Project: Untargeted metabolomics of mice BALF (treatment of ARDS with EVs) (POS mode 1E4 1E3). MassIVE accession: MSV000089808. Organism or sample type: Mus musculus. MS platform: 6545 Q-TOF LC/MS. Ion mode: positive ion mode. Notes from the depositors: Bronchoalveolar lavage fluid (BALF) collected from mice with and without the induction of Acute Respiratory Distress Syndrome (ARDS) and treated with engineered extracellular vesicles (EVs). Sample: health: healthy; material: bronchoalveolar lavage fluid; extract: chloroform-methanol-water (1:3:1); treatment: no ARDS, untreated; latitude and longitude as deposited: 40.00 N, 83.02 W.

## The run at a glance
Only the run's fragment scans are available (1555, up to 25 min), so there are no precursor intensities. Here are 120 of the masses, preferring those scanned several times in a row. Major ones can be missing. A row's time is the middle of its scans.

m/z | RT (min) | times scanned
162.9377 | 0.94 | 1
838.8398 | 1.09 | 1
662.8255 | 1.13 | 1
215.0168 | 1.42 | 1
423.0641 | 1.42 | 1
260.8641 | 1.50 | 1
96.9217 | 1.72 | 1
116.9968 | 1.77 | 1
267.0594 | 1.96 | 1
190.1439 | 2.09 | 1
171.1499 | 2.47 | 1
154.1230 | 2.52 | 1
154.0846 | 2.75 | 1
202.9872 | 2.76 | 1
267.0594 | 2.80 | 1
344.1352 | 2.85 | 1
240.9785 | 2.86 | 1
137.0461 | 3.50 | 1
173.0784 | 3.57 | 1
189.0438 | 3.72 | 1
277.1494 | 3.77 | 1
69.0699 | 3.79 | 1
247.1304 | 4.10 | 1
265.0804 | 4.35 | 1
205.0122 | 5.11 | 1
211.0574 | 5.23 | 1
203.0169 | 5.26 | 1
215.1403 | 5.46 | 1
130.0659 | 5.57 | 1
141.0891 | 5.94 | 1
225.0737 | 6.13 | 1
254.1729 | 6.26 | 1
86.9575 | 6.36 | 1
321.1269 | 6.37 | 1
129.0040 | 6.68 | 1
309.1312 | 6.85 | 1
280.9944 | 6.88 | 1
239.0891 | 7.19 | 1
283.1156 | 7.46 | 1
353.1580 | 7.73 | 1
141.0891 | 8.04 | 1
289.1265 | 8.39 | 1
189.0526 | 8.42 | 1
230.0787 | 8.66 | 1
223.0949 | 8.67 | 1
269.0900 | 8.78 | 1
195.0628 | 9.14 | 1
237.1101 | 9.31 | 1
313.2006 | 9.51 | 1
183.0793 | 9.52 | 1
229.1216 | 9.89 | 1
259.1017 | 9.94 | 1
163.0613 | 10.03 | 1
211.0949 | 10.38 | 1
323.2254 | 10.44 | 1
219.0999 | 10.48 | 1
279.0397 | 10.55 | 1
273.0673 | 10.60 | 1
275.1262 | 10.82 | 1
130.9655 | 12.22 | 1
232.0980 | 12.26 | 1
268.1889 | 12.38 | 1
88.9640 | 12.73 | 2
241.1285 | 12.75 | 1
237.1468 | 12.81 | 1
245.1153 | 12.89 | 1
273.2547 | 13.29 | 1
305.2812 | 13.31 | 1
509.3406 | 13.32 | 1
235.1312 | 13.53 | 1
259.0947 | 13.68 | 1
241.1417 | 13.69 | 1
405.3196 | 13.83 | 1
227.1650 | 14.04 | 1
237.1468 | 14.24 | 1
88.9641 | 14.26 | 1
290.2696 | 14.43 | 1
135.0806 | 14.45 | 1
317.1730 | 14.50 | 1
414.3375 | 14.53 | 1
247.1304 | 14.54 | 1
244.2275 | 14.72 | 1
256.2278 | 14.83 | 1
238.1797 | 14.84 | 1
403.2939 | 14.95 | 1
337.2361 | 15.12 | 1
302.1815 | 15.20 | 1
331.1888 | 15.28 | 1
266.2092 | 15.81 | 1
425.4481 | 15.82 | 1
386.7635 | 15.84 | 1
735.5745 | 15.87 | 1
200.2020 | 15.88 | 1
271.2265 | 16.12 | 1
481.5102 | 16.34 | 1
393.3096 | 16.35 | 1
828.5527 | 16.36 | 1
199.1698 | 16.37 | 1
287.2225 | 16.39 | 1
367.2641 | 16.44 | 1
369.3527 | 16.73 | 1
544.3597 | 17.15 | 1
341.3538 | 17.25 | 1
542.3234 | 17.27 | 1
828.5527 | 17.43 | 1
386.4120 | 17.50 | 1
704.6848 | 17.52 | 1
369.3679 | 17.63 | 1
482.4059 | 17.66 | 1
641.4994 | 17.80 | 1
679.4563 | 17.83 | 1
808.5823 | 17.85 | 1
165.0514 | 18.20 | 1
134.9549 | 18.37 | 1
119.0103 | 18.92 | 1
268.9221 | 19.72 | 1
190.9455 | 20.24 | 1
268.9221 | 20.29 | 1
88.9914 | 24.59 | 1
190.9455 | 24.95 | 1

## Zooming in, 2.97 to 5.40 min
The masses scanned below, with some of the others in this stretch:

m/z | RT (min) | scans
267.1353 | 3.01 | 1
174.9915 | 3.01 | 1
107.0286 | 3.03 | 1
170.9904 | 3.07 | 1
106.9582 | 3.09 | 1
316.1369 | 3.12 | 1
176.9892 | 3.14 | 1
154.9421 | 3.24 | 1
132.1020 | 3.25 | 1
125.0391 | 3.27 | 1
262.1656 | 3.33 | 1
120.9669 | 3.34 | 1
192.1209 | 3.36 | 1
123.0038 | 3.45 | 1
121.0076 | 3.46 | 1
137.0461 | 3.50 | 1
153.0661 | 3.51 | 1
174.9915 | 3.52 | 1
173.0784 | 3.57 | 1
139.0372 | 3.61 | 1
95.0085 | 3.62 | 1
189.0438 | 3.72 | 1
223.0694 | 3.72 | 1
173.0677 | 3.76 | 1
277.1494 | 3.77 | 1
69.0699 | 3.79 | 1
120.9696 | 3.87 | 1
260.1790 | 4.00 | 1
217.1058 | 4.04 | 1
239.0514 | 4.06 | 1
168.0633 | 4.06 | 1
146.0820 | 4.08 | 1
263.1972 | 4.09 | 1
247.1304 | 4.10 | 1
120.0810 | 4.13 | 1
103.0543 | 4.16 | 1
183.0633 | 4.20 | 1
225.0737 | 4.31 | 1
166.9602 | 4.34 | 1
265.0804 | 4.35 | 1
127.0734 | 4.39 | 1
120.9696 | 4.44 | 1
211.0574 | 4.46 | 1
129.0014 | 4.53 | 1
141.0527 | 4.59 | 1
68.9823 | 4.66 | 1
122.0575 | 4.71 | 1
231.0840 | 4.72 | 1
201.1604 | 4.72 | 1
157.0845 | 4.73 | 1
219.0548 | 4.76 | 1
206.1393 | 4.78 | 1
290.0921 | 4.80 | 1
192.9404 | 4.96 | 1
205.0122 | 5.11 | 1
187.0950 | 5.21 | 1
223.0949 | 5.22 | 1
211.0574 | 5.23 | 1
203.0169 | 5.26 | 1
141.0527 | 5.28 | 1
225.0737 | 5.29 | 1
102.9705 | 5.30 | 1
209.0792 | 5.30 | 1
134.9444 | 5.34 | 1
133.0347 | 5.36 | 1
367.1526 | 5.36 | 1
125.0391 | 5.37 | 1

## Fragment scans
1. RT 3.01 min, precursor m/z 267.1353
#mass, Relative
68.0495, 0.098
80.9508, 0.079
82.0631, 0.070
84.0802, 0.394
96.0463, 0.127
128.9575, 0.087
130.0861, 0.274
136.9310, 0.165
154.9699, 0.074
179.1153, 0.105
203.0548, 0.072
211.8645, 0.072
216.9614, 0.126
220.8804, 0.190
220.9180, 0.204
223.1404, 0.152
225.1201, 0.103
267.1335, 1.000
Unassigned.

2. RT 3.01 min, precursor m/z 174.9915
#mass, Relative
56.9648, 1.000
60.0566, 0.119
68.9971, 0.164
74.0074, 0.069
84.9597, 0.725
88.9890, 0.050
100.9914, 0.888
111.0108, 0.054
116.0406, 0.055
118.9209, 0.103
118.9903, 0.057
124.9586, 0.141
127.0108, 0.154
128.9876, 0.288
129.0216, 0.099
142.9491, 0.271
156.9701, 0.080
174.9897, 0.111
Likely inorganic or metal-containing ion.

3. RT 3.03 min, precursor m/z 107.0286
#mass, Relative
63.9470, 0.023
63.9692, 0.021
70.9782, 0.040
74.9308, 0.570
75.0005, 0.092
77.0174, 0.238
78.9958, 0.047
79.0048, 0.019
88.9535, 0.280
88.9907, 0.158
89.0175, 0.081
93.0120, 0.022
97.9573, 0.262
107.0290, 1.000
Neutral losses: H2O to 89.0175, CH2O to 77.0174.

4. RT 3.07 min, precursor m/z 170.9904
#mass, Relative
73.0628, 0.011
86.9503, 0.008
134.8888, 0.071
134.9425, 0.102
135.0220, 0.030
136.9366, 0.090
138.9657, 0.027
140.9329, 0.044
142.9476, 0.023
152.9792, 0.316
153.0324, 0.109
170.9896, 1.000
[M+Na]+ of C4H4O6; best candidate, uncertain: dihydroxyfumaric acid, O=C(O)C(O)=C(O)C(=O)O.

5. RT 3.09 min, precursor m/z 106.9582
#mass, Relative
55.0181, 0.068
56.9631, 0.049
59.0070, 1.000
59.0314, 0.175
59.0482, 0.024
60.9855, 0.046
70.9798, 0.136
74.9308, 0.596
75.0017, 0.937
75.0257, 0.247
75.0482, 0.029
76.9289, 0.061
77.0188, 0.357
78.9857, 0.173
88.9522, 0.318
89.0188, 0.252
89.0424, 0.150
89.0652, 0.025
Neutral losses: CH4O to 74.9308.

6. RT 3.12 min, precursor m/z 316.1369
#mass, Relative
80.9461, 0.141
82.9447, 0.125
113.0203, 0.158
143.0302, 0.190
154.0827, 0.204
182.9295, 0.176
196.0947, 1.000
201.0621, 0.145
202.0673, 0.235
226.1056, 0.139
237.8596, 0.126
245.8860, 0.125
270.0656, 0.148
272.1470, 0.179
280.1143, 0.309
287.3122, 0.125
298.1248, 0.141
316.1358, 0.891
Ion formula probably C12H23NNaO7+. Another ion of the same compound would help confirm this.

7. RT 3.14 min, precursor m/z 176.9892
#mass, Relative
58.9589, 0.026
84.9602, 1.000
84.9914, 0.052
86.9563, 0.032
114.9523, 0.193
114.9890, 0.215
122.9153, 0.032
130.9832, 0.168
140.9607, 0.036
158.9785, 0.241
Likely inorganic or metal-containing ion.

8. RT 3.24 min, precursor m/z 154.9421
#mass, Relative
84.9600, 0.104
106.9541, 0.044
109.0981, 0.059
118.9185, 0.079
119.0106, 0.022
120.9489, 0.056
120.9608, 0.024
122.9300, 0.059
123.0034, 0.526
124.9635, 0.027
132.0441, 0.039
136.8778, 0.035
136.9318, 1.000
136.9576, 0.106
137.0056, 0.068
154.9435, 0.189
Likely inorganic or metal-containing ion.

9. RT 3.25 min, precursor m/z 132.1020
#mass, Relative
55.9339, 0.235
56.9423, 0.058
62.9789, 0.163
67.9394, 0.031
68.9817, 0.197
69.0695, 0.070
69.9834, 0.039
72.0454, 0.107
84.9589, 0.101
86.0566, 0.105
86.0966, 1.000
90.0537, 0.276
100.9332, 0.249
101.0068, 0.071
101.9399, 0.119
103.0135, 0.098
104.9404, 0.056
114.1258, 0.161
Likely formula C6H13NO2 ([M+H]+, ion C6H14NO2+).

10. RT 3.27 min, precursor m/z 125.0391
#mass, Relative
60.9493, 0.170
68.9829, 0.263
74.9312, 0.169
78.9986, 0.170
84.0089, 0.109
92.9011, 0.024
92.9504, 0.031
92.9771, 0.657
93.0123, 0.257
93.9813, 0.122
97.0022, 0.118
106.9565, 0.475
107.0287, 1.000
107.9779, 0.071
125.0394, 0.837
Likely aluminium adduct ion: AlC2H10O4+.

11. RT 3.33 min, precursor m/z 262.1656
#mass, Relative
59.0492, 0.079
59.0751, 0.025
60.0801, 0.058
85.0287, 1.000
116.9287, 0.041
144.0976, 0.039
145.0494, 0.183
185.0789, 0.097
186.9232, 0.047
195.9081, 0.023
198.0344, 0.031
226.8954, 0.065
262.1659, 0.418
Level 3: CAR 5:0;O | C12H23NO5 | [M+H]+. Only the carbons, unsaturation and extra oxygens of the chain are known.
Peaks: 59.0492 C3H7O+; 60.0801 C3H10N+; 85.0287 C4H5O2+; 145.0494 C6H9O4+; 262.1659 C12H24NO5+ (precursor)

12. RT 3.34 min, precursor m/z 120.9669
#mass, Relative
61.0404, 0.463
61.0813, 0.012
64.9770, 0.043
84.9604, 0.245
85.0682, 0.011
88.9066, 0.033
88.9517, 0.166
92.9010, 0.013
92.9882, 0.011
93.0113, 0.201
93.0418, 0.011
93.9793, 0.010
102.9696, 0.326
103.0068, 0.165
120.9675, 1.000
Likely inorganic or metal-containing ion.

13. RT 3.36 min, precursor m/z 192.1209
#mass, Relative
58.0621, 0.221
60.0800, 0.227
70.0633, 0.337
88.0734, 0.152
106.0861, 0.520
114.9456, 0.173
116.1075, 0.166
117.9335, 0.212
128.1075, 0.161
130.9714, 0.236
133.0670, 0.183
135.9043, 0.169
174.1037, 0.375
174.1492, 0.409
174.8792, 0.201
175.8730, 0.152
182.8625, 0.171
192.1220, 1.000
Unassigned.

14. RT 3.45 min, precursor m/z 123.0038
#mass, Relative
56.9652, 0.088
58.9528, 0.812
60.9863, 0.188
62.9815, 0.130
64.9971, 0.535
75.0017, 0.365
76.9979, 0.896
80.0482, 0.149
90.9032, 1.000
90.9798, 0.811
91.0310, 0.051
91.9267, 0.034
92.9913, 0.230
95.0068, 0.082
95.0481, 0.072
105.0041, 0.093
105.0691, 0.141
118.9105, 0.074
Likely inorganic or metal-containing ion. A better scan would help confirm this.

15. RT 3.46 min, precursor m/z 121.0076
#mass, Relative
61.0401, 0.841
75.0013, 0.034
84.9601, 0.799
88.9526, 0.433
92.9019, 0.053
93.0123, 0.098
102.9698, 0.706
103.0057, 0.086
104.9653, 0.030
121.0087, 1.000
Likely inorganic or metal-containing ion.

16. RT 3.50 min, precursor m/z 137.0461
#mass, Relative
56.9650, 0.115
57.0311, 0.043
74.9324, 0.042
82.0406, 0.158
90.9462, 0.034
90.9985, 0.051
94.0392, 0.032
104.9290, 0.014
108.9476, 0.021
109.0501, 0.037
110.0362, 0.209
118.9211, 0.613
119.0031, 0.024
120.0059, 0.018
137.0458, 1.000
Ion formula probably C5H5N4O+. This spectrum alone may not be enough to confirm it.

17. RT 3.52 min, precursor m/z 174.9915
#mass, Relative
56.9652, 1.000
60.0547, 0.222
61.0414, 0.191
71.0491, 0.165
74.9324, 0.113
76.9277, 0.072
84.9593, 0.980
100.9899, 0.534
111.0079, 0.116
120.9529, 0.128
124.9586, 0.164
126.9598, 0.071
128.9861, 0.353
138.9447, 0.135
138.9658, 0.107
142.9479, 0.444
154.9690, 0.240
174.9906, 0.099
Likely inorganic or metal-containing ion.

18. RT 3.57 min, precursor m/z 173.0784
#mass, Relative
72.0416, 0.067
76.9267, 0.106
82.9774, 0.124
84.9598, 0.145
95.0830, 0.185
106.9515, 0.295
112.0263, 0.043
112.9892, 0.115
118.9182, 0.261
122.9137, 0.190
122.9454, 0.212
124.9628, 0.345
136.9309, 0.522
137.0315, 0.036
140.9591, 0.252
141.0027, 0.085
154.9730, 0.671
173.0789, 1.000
Likely inorganic or metal-containing ion. A better scan would help confirm this.

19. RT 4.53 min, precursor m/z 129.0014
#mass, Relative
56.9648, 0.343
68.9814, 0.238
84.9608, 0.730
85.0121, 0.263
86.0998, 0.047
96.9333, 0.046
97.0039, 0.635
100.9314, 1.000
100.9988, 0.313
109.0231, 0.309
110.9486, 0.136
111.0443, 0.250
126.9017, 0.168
Neutral losses: CO2 to 85.0121.

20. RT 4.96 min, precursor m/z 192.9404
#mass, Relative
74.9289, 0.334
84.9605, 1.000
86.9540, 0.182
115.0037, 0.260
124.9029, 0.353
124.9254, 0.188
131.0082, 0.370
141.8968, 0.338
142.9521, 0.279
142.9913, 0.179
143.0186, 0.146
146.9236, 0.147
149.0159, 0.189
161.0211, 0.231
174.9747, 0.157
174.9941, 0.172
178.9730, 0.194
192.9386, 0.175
Likely inorganic or metal-containing ion.

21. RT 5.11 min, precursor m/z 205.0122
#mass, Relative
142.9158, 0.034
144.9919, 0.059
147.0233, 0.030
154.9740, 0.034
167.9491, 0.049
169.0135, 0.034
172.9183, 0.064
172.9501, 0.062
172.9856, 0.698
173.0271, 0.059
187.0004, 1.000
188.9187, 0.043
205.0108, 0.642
Neutral losses: H2O to 187.0004, CH4O to 172.9856.

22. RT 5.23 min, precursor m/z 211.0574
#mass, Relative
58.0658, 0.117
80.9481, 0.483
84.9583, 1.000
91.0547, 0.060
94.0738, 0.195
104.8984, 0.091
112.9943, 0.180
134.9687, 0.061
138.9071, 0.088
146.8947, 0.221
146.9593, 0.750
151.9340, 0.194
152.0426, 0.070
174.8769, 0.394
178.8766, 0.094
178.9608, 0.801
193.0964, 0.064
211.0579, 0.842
Not annotated.

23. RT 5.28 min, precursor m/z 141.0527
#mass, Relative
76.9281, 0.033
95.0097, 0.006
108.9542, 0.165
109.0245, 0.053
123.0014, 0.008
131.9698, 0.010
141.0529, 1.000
Ion formula probably C5H10NaO3+.

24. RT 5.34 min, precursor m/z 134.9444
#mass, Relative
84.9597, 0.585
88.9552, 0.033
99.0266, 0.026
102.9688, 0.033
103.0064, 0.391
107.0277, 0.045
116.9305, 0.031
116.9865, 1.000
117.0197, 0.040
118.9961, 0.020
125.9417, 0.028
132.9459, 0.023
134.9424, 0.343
Likely inorganic or metal-containing ion.

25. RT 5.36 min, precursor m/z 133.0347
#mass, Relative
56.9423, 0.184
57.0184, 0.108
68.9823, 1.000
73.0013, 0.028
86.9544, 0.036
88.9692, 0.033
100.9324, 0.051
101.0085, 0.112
Likely magnesium adduct ion: MgC3H9O4+.

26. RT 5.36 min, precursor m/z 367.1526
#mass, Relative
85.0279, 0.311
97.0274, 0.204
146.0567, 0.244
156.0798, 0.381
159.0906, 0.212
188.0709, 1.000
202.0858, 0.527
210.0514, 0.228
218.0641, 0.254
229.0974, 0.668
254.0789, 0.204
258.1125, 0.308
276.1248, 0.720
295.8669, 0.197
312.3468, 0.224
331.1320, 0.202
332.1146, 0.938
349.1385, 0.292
[M+H]+ of C17H22N2O7; a weak lead is 1-beta-D-Glucopyranosyl-L-tryptophan, NC(Cc1cn(C2OC(CO)C(O)C(O)C2O)c2ccccc12)C(=O)O or something close to it. A better scan would help confirm this.
Candidates for C17H22N2O7 [M+H]+, with the chance of each: 1-beta-D-Glucopyranosyl-L-tryptophan, NC(Cc1cn(C2OC(CO)C(O)C(O)C2O)c2ccccc12)C(=O)O (38%); Tryptophan 2-C-mannoside, NC(Cc1c(C2OC(CO)C(O)C(O)C2O)[nH]c2ccccc12)C(=O)O (5%); not listed (57%)
Peaks: 85.0279 C4H5O2+; 188.0709 C11H10NO2+; 202.0858 C12H12NO2+; 229.0974 C13H13N2O2+; 254.0789 C12H14O6+•; 258.1125 C15H16NO3+; 332.1146 C17H18NO6+ (loss of H2O + NH3)

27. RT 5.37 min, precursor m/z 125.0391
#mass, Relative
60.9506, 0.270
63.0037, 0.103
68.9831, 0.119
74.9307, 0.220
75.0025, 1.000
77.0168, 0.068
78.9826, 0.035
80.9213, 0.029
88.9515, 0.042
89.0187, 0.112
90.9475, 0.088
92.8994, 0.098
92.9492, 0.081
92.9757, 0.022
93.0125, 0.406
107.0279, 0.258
Likely aluminium adduct ion: AlC2H10O4+.

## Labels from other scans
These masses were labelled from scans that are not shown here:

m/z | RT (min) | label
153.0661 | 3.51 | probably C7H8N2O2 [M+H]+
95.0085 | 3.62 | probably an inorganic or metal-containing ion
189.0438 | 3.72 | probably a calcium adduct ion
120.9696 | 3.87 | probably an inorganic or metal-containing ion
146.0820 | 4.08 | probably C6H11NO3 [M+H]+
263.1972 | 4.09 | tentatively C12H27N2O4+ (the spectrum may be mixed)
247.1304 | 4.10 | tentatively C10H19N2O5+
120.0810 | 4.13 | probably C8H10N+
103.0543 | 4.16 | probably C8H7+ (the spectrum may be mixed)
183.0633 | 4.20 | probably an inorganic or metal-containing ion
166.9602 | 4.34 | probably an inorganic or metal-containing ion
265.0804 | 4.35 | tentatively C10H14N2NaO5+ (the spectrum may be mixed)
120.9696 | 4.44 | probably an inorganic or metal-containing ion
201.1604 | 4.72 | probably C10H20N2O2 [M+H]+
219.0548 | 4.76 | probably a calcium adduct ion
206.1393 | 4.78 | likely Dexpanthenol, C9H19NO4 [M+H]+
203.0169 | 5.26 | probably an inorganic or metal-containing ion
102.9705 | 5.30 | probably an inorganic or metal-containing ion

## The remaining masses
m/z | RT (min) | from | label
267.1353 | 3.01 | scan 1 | no label
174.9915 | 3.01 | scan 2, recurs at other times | probably an inorganic or metal-containing ion (perhaps background, or a peak's tail)
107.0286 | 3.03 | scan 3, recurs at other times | no label (perhaps background, or a peak's tail)
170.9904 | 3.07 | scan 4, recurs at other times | tentatively dihydroxyfumaric acid, C4H4O6 [M+Na]+ (perhaps background, or a peak's tail)
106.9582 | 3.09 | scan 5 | no label
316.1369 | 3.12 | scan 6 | tentatively C12H23NNaO7+
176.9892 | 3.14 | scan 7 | probably an inorganic or metal-containing ion
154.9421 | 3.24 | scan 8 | probably an inorganic or metal-containing ion
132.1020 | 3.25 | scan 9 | probably C6H13NO2 [M+H]+
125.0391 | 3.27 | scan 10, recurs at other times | probably an aluminium adduct ion (perhaps background, or a peak's tail)
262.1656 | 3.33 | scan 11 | CAR 5:0;O, C12H23NO5 [M+H]+
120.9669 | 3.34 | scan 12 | probably an inorganic or metal-containing ion
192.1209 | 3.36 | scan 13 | no label
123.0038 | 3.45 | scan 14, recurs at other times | probably an inorganic or metal-containing ion (perhaps background, or a peak's tail)
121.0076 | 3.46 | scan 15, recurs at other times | probably an inorganic or metal-containing ion (perhaps background, or a peak's tail)
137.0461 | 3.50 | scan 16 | tentatively C5H5N4O+
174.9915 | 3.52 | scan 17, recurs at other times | probably an inorganic or metal-containing ion (perhaps background, or a peak's tail)
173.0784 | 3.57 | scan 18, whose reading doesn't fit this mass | no label
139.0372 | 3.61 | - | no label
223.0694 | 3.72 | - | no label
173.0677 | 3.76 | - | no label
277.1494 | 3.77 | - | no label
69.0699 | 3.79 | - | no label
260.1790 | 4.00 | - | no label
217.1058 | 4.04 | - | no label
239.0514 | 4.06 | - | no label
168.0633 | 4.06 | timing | probably [M+Na]+ of the molecule that gives 146.0820 (C6H11NO3)
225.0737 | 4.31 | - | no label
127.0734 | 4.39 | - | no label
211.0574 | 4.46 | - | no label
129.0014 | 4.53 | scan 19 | no label
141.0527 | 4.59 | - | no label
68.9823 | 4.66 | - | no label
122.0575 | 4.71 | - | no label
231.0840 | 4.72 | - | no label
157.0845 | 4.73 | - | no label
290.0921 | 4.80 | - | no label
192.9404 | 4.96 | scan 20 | probably an inorganic or metal-containing ion
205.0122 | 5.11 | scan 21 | no label
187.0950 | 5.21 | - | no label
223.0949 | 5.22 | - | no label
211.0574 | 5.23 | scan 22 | no label
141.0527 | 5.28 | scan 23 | tentatively C5H10NaO3+
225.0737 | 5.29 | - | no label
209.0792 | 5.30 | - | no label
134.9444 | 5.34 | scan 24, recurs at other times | probably an inorganic or metal-containing ion (perhaps background, or a peak's tail)
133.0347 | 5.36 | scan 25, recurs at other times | probably a magnesium adduct ion (perhaps background, or a peak's tail)
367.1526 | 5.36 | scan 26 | tentatively 1-beta-D-Glucopyranosyl-L-tryptophan or an isomer, C17H22N2O7 [M+H]+
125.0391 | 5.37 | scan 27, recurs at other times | probably an aluminium adduct ion (perhaps background, or a peak's tail)

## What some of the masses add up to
- At 4.08 min, 2 masses probably come from one molecule, C6H11NO3: 146.0820 [M+H]+ and 168.0633 [M+Na]+.